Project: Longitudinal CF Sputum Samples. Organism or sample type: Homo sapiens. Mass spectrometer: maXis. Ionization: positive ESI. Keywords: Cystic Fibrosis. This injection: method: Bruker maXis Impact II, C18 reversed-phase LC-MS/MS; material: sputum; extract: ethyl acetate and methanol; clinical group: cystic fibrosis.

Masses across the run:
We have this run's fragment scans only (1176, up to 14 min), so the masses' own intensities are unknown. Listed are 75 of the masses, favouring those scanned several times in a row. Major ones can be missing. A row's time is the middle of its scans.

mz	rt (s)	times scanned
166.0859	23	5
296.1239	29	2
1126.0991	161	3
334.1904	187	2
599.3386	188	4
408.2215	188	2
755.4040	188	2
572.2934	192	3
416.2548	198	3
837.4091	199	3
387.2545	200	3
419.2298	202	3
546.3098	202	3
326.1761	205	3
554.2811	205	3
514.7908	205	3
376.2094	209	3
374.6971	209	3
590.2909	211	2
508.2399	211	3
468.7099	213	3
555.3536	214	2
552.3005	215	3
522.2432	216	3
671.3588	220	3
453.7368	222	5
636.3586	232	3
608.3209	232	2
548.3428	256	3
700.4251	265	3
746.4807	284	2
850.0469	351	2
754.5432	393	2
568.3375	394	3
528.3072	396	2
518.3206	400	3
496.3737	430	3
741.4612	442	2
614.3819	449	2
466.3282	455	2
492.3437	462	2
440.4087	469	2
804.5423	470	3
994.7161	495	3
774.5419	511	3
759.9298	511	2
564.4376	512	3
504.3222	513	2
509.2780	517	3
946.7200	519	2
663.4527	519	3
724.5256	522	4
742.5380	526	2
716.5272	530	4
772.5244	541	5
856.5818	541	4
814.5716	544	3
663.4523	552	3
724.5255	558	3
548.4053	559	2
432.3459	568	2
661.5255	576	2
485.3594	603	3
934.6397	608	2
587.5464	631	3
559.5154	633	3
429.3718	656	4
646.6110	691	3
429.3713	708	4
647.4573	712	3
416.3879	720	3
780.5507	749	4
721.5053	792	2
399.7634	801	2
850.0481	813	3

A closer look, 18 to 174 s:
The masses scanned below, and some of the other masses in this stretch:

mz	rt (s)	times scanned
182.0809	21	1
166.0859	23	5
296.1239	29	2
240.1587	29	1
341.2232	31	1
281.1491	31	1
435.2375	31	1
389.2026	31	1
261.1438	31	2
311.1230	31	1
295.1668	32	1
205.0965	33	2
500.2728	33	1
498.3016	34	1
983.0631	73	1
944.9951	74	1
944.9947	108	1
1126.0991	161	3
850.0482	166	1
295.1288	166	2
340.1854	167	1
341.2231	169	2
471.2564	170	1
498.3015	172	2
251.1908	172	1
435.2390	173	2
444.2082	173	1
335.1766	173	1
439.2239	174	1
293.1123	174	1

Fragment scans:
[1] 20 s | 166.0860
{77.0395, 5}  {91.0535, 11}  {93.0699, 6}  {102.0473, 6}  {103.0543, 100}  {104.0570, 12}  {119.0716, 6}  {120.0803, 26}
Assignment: [M+H]+ of C9H11NO2; best candidate, uncertain: Phenylalanine, NC(Cc1ccccc1)C(=O)O.
Annotated peaks:
120.0803: C8H10N+ loss of CH2O2
103.0543: C8H7+ loss of CH5NO2
93.0699: C7H9+ loss of C2H3NO2
91.0535: C7H7+ loss of C2H5NO2
Chance of each structure for C9H11NO2 [M+H]+:
Phenylalanine, NC(Cc1ccccc1)C(=O)O 0.68
something else 0.32

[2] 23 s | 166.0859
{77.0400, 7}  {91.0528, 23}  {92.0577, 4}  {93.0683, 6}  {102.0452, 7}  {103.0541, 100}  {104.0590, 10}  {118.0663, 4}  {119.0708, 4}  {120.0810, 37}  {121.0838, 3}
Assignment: Tentatively Phenylalanine, NC(Cc1ccccc1)C(=O)O or a related isomer (C9H11NO2, [M+H]+). This scan alone may not settle the call.
Annotated peaks:
120.0810: C8H10N+ loss of CH2O2
103.0541: C8H7+ loss of CH5NO2
Chance of each structure for C9H11NO2 [M+H]+:
Phenylalanine, NC(Cc1ccccc1)C(=O)O 0.29
something else 0.71

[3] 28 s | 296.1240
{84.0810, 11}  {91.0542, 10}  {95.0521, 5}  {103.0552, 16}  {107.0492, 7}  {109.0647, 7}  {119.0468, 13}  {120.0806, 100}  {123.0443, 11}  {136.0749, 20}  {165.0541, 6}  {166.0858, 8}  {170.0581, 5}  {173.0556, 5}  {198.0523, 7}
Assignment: Tentative composition C13H18N3O5+.
Annotated peaks:
173.0556: C6H9N2O4+ loss of C7H9NO
166.0858: C9H12NO2+ loss of C4H6N2O3
165.0541: C9H9O3+ loss of C4H9N3O2
136.0749: C8H10NO+ loss of C5H8N2O4
123.0443: C7H7O2+ loss of C6H11N3O3
120.0806: C8H10N+ loss of C5H8N2O5
119.0468: C6H5N3+•
109.0647: C7H9O+ loss of C6H9N3O4
107.0492: C7H7O+ loss of C6H11N3O4
91.0542: C7H7+
84.0810: C5H10N+
Chance of each structure for C13H17N3O5 [M+H]+:
Asparaginyl-Tyrosine, NC(=O)CC(N)C(=O)NC(Cc1ccc(O)cc1)C(=O)O 0.24
something else 0.76

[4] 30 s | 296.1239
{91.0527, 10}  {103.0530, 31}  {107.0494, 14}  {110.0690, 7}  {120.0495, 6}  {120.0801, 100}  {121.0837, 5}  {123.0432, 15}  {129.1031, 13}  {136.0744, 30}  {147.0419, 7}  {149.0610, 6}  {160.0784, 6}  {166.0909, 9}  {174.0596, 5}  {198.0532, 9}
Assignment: Small ions: 120.0801 C8H10N+, 107.0494 C7H7O+. Possible markers: 120.0801 (phenylalanine immonium).

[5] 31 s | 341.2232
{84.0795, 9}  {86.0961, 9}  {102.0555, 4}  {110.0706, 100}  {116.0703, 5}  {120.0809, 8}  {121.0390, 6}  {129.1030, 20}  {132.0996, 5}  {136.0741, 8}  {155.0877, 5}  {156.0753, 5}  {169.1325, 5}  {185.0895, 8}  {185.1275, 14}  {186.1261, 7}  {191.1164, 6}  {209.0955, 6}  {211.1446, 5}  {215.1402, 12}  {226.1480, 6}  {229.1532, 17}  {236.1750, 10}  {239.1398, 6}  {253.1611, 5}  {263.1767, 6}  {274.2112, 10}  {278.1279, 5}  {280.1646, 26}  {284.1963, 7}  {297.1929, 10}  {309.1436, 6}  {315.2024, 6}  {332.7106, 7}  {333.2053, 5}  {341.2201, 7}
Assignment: Small ions: 120.0809 C8H10N+, 116.0703 C5H10NO2+, 110.0706 C5H8N3+, 86.0961 C5H12N+. Possible markers: 110.0706 (histidine immonium).

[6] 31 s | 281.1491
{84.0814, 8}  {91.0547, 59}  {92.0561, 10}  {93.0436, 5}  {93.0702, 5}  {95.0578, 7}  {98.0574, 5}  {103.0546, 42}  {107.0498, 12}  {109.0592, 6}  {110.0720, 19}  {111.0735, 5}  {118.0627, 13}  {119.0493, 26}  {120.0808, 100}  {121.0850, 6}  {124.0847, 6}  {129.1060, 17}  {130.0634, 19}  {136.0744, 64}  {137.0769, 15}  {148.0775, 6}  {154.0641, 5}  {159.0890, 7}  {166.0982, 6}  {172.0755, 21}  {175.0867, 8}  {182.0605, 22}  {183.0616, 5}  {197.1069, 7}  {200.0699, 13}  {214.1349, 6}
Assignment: Tentatively Tyrosyl-Valine, CC(C)C(NC(=O)C(N)Cc1ccc(O)cc1)C(=O)O or a related isomer (C14H20N2O4, [M+H]+). Likely class: Carboxylic acids and derivatives.
Annotated peaks:
200.0699: C12H10NO2+
197.1069: C13H13N2+
182.0605: C12H8NO+
175.0867: C10H11N2O+ loss of C4H10O3
172.0755: C11H10NO+
154.0641: C11H8N+
136.0744: C8H10NO+ loss of C6H11NO3
120.0808: C8H10N+ loss of C6H11NO4
119.0493: C8H7O+ loss of C6H14N2O3
107.0498: C7H7O+ loss of C7H14N2O3
103.0546: C8H7+ loss of C6H14N2O4
93.0702: C7H9+ loss of C7H12N2O4
93.0436: C5H5N2+ loss of C9H16O4
91.0547: C7H7+ loss of C7H14N2O4
84.0814: C5H10N+ loss of C9H11NO4

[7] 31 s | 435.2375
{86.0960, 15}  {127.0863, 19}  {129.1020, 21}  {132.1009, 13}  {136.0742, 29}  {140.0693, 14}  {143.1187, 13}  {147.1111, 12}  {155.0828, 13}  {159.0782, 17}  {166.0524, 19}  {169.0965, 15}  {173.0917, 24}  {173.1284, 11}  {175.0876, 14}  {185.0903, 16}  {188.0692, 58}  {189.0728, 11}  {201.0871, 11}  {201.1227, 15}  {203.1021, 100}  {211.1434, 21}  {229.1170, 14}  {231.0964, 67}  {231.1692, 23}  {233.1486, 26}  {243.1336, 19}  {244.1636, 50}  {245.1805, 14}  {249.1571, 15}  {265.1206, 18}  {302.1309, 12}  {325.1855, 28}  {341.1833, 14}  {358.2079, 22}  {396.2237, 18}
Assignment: Small ions: 173.1284 C8H17N2O2+, 173.0917 C7H13N2O3+, 169.0965 C8H13N2O2+, 129.1020 C6H13N2O+, 127.0863 C6H11N2O+, 86.0960 C5H12N+. Candidate ion formulas, none certain: C17H35N6O5S+, score 0.13.

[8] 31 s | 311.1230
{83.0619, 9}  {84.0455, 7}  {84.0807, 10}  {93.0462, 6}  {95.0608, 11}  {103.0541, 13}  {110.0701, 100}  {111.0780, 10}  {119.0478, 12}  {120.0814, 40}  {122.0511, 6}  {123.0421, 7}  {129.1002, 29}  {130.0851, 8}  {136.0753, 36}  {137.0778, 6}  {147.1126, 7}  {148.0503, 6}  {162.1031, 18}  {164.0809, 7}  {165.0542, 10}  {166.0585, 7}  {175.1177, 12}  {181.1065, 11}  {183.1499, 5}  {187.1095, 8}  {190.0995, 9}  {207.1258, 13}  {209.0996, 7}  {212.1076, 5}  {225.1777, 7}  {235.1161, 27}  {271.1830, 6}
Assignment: Ion formula C14H19N2O6+; adduct and structure open. This scan alone may not settle the call.

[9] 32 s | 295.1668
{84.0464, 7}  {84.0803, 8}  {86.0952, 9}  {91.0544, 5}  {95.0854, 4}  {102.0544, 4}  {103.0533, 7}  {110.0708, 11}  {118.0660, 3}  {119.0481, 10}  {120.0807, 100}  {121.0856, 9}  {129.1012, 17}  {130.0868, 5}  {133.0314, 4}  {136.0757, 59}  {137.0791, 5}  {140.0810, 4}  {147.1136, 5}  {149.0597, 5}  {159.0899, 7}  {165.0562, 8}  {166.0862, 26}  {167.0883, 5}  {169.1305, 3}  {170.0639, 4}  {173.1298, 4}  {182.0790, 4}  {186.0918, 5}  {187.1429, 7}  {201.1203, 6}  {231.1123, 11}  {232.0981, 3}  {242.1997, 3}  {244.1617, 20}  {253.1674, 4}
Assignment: Small ions: 166.0862 C9H12NO2+, 136.0757 C8H10NO+, 120.0807 C8H10N+, 110.0708 C5H8N3+, 103.0533 C8H7+, 84.0803 C5H10N+. Possible markers: 136.0757 (tyrosine immonium), 120.0807 (phenylalanine immonium).

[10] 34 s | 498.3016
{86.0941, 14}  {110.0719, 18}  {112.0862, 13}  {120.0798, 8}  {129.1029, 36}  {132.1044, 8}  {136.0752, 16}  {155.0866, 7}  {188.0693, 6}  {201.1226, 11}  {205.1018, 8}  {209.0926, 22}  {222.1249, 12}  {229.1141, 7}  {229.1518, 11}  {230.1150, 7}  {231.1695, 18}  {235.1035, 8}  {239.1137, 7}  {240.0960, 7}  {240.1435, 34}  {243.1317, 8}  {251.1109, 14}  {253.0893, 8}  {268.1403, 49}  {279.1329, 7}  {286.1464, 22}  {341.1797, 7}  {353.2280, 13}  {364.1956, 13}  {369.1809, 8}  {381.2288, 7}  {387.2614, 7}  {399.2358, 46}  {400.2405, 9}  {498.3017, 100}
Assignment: C22H40N7O6+; most likely C22H39N7O6 as [M+H]+. No structure assigned. This scan alone may not settle the call.
Annotated peaks:
498.3017: precursor
364.1956: C17H26N5O4+ loss of C5H14N2O2
353.2280: C16H29N6O3+ loss of C6H11NO3
279.1329: C14H19N2O4+
268.1403: C11H18N5O3+
243.1317: C9H17N5O3+•
240.1435: C9H22NO6+
240.0960: C8H12N6O3+•
239.1137: C10H15N4O3+
235.1035: C7H15N4O5+
231.1695: C11H23N2O3+
230.1150: C10H12N7+
229.1141: C5H17N4O6+
222.1249: C13H18O3+•
201.1226: C9H17N2O3+
188.0693: C11H10NO2+
136.0752: C8H10NO+
120.0798: C8H10N+
112.0862: C5H10N3+
Chance of each structure for C22H39N7O6 [M+H]+:
CC(C)CC(NC(=O)C(CCCNC(=N)N)NC(=O)C1CCC(=O)N1)C(=O)NC(C(=O)O)C(C)C (in silico) 0.10
CCC(C)C(NC(=O)C(CCCNC(=N)N)NC(=O)C1CCC(=O)N1)C(=O)NC(C(=O)O)C(C)C (in silico) 0.04
something else 0.86

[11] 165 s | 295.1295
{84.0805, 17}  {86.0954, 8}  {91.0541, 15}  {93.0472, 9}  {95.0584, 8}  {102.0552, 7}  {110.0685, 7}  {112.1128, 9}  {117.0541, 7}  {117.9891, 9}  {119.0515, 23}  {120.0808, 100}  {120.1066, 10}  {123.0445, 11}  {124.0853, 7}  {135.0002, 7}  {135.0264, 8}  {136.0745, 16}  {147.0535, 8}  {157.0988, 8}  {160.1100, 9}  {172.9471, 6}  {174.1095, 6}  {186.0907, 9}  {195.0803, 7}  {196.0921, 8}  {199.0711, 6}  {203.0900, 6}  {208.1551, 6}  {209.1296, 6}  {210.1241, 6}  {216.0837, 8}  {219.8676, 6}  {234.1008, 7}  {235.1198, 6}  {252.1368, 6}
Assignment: Small ions: 120.0808 C8H10N+, 117.0541 C5H9O3+, 102.0552 C4H8NO2+, 91.0541 C7H7+, 84.0805 C5H10N+. Possible markers: 120.0808 (phenylalanine immonium), 84.0805 (lysine or pipecolate immonium).

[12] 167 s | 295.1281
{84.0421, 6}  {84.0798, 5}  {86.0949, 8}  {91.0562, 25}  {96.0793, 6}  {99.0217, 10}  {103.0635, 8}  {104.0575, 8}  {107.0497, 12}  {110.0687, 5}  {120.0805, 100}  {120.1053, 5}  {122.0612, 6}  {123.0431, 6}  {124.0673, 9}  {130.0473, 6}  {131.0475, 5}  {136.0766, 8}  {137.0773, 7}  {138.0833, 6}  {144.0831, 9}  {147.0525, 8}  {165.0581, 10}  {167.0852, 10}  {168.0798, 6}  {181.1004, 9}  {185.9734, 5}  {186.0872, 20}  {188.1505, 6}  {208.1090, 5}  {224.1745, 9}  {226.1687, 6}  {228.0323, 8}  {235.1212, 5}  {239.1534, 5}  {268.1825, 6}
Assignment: C14H19N2O5+; most likely C14H18N2O5 as [M+H]+. No structure assigned. Likely class: Carboxylic acids and derivatives.
Annotated peaks:
168.0798: C12H10N+
167.0852: C13H11+
123.0431: C7H7O2+ loss of C7H12N2O3
120.0805: C8H10N+ loss of C6H9NO5
107.0497: C7H7O+ loss of C7H12N2O4
84.0798: C5H10N+
Chance of each structure for C14H18N2O5 [M+H]+:
Glutamylphenylalanine, NC(CCC(=O)NC(Cc1ccccc1)C(=O)O)C(=O)O 0.15
something else 0.85

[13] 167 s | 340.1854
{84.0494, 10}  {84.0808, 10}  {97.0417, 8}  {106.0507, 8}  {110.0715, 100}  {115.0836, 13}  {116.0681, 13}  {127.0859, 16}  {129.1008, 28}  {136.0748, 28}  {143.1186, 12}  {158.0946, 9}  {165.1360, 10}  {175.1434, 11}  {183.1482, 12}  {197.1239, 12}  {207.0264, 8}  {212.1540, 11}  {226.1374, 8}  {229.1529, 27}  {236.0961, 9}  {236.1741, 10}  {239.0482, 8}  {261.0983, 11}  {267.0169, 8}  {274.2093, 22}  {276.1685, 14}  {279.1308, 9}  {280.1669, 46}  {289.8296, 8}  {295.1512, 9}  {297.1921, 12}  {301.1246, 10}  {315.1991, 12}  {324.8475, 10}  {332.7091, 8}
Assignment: Mass differences fit CH2O2 + H2O to 276.1685. Small ions: 127.0859 C6H11N2O+, 84.0808 C5H10N+. Candidate ion formulas, none certain: C16H26N3O5+, score 0.09.

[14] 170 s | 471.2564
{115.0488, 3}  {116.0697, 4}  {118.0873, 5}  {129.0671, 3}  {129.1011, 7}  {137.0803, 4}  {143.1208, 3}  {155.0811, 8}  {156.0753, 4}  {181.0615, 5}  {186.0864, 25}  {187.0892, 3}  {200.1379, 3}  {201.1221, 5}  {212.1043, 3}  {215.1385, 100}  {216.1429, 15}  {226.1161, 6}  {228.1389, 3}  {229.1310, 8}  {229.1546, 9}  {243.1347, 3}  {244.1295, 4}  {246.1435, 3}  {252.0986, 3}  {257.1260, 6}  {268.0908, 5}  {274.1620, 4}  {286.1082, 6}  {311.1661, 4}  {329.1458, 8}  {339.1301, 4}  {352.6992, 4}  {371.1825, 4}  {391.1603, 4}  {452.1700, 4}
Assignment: Tentative composition C20H35N6O7+. This scan alone may not settle the call.
Annotated peaks:
311.1661: C9H23N6O6+ loss of C11H12O
229.1546: C11H21N2O3+
215.1385: C10H19N2O3+
201.1221: C9H17N2O3+
186.0864: C7H12N3O3+
155.0811: C7H11N2O2+
129.1011: C6H13N2O+
116.0697: C5H10NO2+

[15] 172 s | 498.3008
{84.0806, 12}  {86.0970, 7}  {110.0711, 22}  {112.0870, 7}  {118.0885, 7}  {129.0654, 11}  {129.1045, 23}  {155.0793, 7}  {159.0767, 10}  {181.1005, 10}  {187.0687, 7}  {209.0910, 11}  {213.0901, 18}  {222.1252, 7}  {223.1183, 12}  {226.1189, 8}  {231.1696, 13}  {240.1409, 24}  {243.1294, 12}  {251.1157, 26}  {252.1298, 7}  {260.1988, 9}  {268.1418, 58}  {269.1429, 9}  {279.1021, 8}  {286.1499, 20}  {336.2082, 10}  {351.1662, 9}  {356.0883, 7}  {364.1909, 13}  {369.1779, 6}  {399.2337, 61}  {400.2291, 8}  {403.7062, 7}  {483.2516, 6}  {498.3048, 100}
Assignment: C22H40N7O6+; most likely C22H39N7O6 as [M+H]+. No structure assigned. This scan alone may not settle the call.
Annotated peaks:
498.3048: precursor
400.2291: C16H30N7O5+ loss of C6H10O
399.2337: C17H31N6O5+ loss of C5H9NO
369.1779: C19H23N5O3+•
351.1662: C16H23N4O5+ loss of C6H17N3O
286.1499: C11H20N5O4+
260.1988: C15H24N4+•
252.1298: C7H18N5O5+
251.1157: C14H13N5+•
243.1294: C6H19N4O6+
231.1696: C11H23N2O3+
223.1183: C10H15N4O2+
222.1252: C13H18O3+•
213.0901: C14H13O2+
209.0910: C10H13N2O3+
187.0687: C5H9N5O3+•
181.1005: C14H13+
159.0767: C6H11N2O3+
155.0793: C5H9N5O+•
129.0654: C5H9N2O2+
112.0870: C5H10N3+
110.0711: C5H8N3+
86.0970: C5H12N+
84.0806: C5H10N+
Chance of each structure for C22H39N7O6 [M+H]+:
CC(C)CC(NC(=O)C(CCCNC(=N)N)NC(=O)C1CCC(=O)N1)C(=O)NC(C(=O)O)C(C)C (in silico) 0.10
CCC(C)C(NC(=O)C(CCCNC(=N)N)NC(=O)C1CCC(=O)N1)C(=O)NC(C(=O)O)C(C)C (in silico) 0.04
something else 0.86

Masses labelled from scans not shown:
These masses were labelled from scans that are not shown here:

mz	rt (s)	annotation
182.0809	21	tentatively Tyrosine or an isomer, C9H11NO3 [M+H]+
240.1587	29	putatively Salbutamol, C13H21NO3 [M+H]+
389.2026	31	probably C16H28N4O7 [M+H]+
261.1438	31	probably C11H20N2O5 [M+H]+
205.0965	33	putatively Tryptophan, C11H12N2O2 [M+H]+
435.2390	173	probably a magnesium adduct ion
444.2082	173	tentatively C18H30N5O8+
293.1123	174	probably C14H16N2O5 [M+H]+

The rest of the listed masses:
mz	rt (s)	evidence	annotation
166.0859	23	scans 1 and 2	tentatively Phenylalanine, C9H11NO2 [M+H]+
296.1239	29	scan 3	tentatively C13H18N3O5+
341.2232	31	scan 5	no label
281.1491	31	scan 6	tentatively Tyrosyl-Valine or an isomer, C14H20N2O4 [M+H]+
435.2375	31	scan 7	no label
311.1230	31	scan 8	probably C14H19N2O6+
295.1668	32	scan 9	no label
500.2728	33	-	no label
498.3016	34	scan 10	probably C22H39N7O6 [M+H]+
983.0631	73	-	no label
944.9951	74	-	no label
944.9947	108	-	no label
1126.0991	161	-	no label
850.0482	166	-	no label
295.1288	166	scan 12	probably C14H18N2O5 [M+H]+
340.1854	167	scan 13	no label
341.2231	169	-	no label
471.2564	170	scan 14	tentatively C20H35N6O7+
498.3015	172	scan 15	probably C22H39N7O6 [M+H]+
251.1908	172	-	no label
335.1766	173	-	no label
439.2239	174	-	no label